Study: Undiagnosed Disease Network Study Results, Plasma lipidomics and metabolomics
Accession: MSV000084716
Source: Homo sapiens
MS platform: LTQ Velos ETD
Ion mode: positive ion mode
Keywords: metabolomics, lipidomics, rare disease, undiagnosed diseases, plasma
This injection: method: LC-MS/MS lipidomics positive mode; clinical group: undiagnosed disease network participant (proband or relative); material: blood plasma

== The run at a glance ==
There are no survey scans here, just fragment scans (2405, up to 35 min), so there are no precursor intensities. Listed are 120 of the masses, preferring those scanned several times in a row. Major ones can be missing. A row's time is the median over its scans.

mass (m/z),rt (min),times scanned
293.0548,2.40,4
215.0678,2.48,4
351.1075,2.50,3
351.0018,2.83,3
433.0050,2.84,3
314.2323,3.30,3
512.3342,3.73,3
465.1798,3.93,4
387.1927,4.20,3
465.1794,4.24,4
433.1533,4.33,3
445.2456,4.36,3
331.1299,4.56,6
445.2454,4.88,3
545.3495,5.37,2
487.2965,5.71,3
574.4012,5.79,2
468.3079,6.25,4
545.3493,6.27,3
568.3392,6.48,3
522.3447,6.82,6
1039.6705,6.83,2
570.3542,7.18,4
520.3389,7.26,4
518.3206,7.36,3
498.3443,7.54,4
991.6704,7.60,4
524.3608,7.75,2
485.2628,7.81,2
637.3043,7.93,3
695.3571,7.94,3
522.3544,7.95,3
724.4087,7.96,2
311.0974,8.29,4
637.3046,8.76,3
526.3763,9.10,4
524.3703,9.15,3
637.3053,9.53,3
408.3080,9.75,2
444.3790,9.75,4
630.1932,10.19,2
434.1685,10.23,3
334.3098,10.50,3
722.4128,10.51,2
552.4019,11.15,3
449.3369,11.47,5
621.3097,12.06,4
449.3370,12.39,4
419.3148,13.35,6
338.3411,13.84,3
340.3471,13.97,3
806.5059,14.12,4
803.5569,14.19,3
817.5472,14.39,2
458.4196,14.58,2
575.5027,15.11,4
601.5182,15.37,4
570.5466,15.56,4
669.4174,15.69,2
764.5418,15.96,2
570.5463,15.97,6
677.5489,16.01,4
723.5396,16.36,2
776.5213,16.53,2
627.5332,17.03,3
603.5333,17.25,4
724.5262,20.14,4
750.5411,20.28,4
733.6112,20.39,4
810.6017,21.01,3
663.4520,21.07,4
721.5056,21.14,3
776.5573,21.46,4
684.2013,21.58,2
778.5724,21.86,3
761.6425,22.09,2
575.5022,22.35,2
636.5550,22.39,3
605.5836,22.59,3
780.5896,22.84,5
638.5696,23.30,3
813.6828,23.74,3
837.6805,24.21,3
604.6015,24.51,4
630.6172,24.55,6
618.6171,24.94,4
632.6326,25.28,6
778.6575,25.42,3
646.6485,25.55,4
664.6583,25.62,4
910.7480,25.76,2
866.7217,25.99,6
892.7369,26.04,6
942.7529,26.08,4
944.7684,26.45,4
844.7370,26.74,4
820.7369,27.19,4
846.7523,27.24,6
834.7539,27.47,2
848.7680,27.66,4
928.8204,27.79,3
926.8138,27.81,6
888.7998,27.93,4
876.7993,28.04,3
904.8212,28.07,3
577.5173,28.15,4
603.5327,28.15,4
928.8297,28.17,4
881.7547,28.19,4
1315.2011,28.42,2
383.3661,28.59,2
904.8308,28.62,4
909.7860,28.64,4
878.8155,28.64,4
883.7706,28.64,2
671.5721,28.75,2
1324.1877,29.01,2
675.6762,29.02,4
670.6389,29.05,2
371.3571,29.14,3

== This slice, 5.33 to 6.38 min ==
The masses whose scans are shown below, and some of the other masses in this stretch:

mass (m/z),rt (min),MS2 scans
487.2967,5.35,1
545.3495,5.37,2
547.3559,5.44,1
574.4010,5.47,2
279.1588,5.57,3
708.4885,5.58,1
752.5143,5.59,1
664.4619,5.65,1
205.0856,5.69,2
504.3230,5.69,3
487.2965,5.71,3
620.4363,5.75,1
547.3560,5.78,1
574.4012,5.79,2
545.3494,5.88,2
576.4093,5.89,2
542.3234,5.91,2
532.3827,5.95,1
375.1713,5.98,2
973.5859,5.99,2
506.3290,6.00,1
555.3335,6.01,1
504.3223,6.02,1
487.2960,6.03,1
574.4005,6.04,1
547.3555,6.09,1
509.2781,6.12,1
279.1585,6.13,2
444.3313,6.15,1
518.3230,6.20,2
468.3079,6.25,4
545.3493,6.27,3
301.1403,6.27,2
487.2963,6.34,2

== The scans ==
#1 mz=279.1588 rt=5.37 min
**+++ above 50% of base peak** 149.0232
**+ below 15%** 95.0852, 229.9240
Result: Likely formula C16H22O4 ([M+H]+, ion C16H23O4+). Likely class: Benzene and substituted derivatives.
Fragment ions:
- 149.0232: C8H5O3+

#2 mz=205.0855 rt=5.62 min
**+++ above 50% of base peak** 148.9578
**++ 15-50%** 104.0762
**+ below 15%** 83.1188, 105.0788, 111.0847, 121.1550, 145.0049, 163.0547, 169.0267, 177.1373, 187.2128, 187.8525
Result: Tentative composition C12H13O3+. This scan alone may not settle the call. Much of the strong signal is not assigned to this ion.

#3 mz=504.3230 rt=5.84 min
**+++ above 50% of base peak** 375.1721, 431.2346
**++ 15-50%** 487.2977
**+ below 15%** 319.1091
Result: Tentative composition C29H47NO4P+.
Chance of each structure for C29H43O4P [M+NH4]+:
- 0.47 CC(C)(C)c1cc2c(c(C(C)(C)C)c1)OP(=O)(O)Oc1c(cc(C(C)(C)C)cc1C(C)(C)C)C2
- 0.53 not listed
Fragment ions:
- 319.1091: C17H20O4P+
- 375.1721: C21H28O4P+
- 431.2346: C25H36O4P+
- 487.2977: C29H44O4P+

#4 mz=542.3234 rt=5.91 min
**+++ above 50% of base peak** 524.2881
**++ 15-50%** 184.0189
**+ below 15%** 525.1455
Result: Ion formula C28H49NO7P+; adduct and structure open. This scan alone may not settle the call.
Fragment ions:
- 524.2881: C28H45O7P+•

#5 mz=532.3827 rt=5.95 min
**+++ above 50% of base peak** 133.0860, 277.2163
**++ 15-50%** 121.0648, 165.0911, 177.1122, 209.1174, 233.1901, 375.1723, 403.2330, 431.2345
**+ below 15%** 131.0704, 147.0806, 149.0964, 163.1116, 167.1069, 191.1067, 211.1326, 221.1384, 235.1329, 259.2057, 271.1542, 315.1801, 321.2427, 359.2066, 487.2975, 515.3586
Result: [M+NH4]+ of C28H50O8, probably CC(C)(C)CC(C)(C)c1ccc(OCCOCCOCCOCCOCCOCCOCCO)cc1. Likely class: Benzene and substituted derivatives.
Chance of each structure for C28H50O8 [M+NH4]+:
- 0.73 CC(C)(C)CC(C)(C)c1ccc(OCCOCCOCCOCCOCCOCCOCCO)cc1
- 0.27 not listed
Fragment ions:
- 121.0648: C8H9O+
- 147.0806: C10H11O+
- 165.0911: C10H13O2+
- 191.1067: C12H15O2+
- 209.1174: C12H17O3+
- 233.1901: C16H25O+ (piece *CCOc1ccc(C(C)(C)CC(C)(C)C)cc1)
- 259.2057: C18H27O+
- 277.2163: C18H29O2+ (piece *CCOCCOc1ccc(C(C)(C)CC(C)(C)C)cc1)
- 315.1801: C16H27O6+
- 359.2066: C18H31O7+
- 403.2330: C20H35O8+ (piece *c1ccc(OCCOCCOCCOCCOCCOCCOCCO)cc1)
- 515.3586: C28H51O8+

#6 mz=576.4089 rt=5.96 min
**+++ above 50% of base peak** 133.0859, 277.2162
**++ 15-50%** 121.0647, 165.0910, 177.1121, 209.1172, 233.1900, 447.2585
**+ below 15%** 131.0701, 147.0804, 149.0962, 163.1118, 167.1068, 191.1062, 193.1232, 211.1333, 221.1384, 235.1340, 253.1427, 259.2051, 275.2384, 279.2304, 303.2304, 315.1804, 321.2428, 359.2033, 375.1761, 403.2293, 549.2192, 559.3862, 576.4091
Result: [M+NH4]+ of C30H54O9; best candidate, uncertain: Anapoe-X-114, CC(C)(C)CC(C)(C)c1ccc(OCCOCCOCCOCCOCCOCCOCCOCCO)cc1. Likely class: Benzene and substituted derivatives.
Chance of each structure for C30H54O9 [M+NH4]+:
- 0.61 Anapoe-X-114, CC(C)(C)CC(C)(C)c1ccc(OCCOCCOCCOCCOCCOCCOCCOCCO)cc1
- 0.39 not listed
Fragment ions:
- 121.0647: C8H9O+
- 131.0701: C6H11O3+
- 133.0859: C6H13O3+
- 147.0804: C10H11O+
- 149.0962: C10H13O+
- 165.0910: C10H13O2+
- 177.1121: C8H17O4+
- 191.1062: C12H15O2+
- 209.1172: C12H17O3+
- 221.1384: C10H21O5+
- 233.1900: C16H25O+
- 259.2051: C18H27O+
- 277.2162: C18H29O2+
- 447.2585: C22H39O9+
- 559.3862: C30H55O9+
- 576.4091: precursor

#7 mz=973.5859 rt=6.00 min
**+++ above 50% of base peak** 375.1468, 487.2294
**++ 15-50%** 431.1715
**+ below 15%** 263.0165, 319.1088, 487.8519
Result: Tentative composition C58H87O8P2+. This scan alone may not settle the call.

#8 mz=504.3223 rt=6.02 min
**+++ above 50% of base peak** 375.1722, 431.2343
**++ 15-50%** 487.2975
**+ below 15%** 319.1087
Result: Tentative composition C29H47NO4P+.
Chance of each structure for C29H43O4P [M+NH4]+:
- 0.47 CC(C)(C)c1cc2c(c(C(C)(C)C)c1)OP(=O)(O)Oc1c(cc(C(C)(C)C)cc1C(C)(C)C)C2
- 0.53 not listed
Fragment ions:
- 319.1087: C17H20O4P+
- 375.1722: C21H28O4P+
- 431.2343: C25H36O4P+
- 487.2975: C29H44O4P+

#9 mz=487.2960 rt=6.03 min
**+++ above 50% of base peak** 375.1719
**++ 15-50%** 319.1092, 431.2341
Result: [M+H]+ of C29H43O4P; best candidate, uncertain: CC(C)(C)c1cc2c(c(C(C)(C)C)c1)OP(=O)(O)Oc1c(cc(C(C)(C)C)cc1C(C)(C)C)C2. Likely class: Organic phosphoric acids and derivatives.
Chance of each structure for C29H43O4P [M+H]+:
- 0.54 CC(C)(C)c1cc2c(c(C(C)(C)C)c1)OP(=O)(O)Oc1c(cc(C(C)(C)C)cc1C(C)(C)C)C2
- 0.04 CC(C)(C)c1ccc2c(C(C)(C)C)c1Cc1c(C(C)(C)C)ccc(c1C(C)(C)C)OP(=O)(O)O2
- 0.04 COP1(=O)Oc2c(cc(C(C)(C)C)cc2C(C)(C)C)-c2cc(C(C)(C)C)cc(C(C)(C)C)c2O1
- 0.04 CC(C)(C)c1cc2c(c(C(C)(C)C)c1)Cc1c(cc(C(C)(C)C)cc1C(C)(C)C)OP(=O)(O)O2
- 0.34 not listed
Fragment ions:
- 319.1092: C17H20O4P+
- 375.1719: C21H28O4P+
- 431.2341: C25H36O4P+

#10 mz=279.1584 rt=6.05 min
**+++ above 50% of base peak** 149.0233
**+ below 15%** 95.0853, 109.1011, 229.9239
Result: Tentatively Dibutyl phthalate, CCCCOC(=O)c1ccccc1C(=O)OCCCC or a related isomer (C16H22O4, [M+H]+). Likely class: Benzene and substituted derivatives.
Fragment ions:
- 149.0233: C8H5O3+

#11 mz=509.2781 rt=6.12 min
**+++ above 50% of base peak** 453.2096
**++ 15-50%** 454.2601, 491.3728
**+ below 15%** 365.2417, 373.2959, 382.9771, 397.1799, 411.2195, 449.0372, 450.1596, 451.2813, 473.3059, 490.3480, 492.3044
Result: Ion formula C29H43NaO4P+; adduct and structure open. This ion alone may not settle the call.

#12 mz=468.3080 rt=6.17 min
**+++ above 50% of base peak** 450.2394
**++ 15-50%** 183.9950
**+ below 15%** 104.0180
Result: Ion formula C22H47NO7P+; adduct and structure open. This scan alone may not settle the call. Much of the strong signal is not assigned to this ion.

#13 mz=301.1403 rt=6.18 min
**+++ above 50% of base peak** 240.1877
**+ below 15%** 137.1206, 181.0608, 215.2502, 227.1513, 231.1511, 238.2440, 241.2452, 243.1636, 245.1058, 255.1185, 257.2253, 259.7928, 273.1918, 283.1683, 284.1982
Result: Ion formula C16H22NaO4+; adduct and structure open. This ion alone may not settle the call. Much of the strong signal is not assigned to this ion.

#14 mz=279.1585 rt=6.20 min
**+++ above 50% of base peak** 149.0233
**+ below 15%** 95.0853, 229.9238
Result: Tentatively Dibutyl phthalate, CCCCOC(=O)c1ccccc1C(=O)OCCCC or a related isomer (C16H22O4, [M+H]+). Likely class: Benzene and substituted derivatives.
Fragment ions:
- 149.0233: C8H5O3+

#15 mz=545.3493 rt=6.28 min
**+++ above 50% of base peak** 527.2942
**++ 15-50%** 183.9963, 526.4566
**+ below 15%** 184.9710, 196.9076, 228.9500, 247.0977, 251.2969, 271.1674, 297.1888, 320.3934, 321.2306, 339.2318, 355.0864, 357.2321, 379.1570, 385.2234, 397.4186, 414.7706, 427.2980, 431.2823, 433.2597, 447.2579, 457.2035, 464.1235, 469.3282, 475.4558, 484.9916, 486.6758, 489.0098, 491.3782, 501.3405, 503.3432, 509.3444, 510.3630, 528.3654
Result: Tentative composition C31H50N2O4P+. This ion alone may not settle the call. Much of the strong signal is not assigned to this ion.

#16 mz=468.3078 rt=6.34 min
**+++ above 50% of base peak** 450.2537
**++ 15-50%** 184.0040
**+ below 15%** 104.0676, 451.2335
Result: Tentative composition C22H47NO7P+. This scan alone may not settle the call. Much of the strong signal is not assigned to this ion.

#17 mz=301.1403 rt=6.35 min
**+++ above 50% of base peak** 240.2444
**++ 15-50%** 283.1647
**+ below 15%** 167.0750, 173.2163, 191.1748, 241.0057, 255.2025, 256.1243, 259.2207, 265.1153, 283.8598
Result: Ion formula C16H22NaO4+; adduct and structure open. This ion alone may not settle the call. Much of the strong signal is not assigned to this ion.

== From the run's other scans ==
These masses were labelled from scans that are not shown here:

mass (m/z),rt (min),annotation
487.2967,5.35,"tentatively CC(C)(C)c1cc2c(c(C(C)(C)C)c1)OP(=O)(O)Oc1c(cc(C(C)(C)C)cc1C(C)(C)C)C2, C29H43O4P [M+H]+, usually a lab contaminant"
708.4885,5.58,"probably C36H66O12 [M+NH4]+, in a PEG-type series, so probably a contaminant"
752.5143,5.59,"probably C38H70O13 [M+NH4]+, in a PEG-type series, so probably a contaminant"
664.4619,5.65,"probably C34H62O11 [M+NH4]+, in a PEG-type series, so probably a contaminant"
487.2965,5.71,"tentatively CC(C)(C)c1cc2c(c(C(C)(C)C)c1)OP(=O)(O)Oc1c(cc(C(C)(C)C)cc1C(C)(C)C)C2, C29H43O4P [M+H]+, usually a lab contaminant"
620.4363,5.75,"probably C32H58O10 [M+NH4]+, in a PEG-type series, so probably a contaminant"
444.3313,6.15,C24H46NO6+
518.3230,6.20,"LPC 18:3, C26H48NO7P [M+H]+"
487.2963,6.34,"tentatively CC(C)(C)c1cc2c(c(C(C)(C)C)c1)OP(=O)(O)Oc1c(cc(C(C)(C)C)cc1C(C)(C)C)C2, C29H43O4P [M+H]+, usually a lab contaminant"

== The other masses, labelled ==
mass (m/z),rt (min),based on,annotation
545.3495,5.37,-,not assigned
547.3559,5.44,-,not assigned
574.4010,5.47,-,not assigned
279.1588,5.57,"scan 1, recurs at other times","probably C16H22O4 [M+H]+ (perhaps background, or a peak's tail)"
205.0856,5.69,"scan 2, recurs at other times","tentatively C12H13O3+ (the spectrum may be mixed) (perhaps background, or a peak's tail)"
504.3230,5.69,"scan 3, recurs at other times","tentatively C29H47NO4P+ (perhaps background, or a peak's tail)"
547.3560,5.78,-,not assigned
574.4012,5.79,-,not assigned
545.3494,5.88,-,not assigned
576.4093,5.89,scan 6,"tentatively Anapoe-X-114, C30H54O9 [M+NH4]+, usually a lab contaminant"
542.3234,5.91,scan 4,probably C28H49NO7P+
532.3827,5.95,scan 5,"likely CC(C)(C)CC(C)(C)c1ccc(OCCOCCOCCOCCOCCOCCOCCO)cc1, C28H50O8 [M+NH4]+, usually a lab contaminant"
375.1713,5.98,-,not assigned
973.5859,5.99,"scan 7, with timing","probably [2M+H]+ of the molecule that gives 487.2960 (C29H43O4P), usually a lab contaminant"
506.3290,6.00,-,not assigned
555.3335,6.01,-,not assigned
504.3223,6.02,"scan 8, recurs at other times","tentatively C29H47NO4P+ (perhaps background, or a peak's tail)"
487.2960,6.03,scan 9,"tentatively CC(C)(C)c1cc2c(c(C(C)(C)C)c1)OP(=O)(O)Oc1c(cc(C(C)(C)C)cc1C(C)(C)C)C2, C29H43O4P [M+H]+, usually a lab contaminant"
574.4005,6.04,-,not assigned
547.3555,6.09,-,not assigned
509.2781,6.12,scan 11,probably C29H43NaO4P+
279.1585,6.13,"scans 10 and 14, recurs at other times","tentatively Dibutyl phthalate or an isomer, C16H22O4 [M+H]+, usually a lab contaminant (perhaps background, or a peak's tail)"
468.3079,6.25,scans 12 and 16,probably C22H47NO7P+ (the spectrum may be mixed)
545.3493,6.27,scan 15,tentatively C31H50N2O4P+ (the spectrum may be mixed)
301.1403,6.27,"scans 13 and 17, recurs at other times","probably C16H22NaO4+ (the spectrum may be mixed) (perhaps background, or a peak's tail)"

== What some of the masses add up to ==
- At 6.03 min, 2 masses probably come from one molecule, tentatively CC(C)(C)c1cc2c(c(C(C)(C)C)c1)OP(=O)(O)Oc1c(cc(C(C)(C)C)cc1C(C)(C)C)C2 (C29H43O4P), usually a lab contaminant: 487.2960 [M+H]+ and 973.5859 [2M+H]+.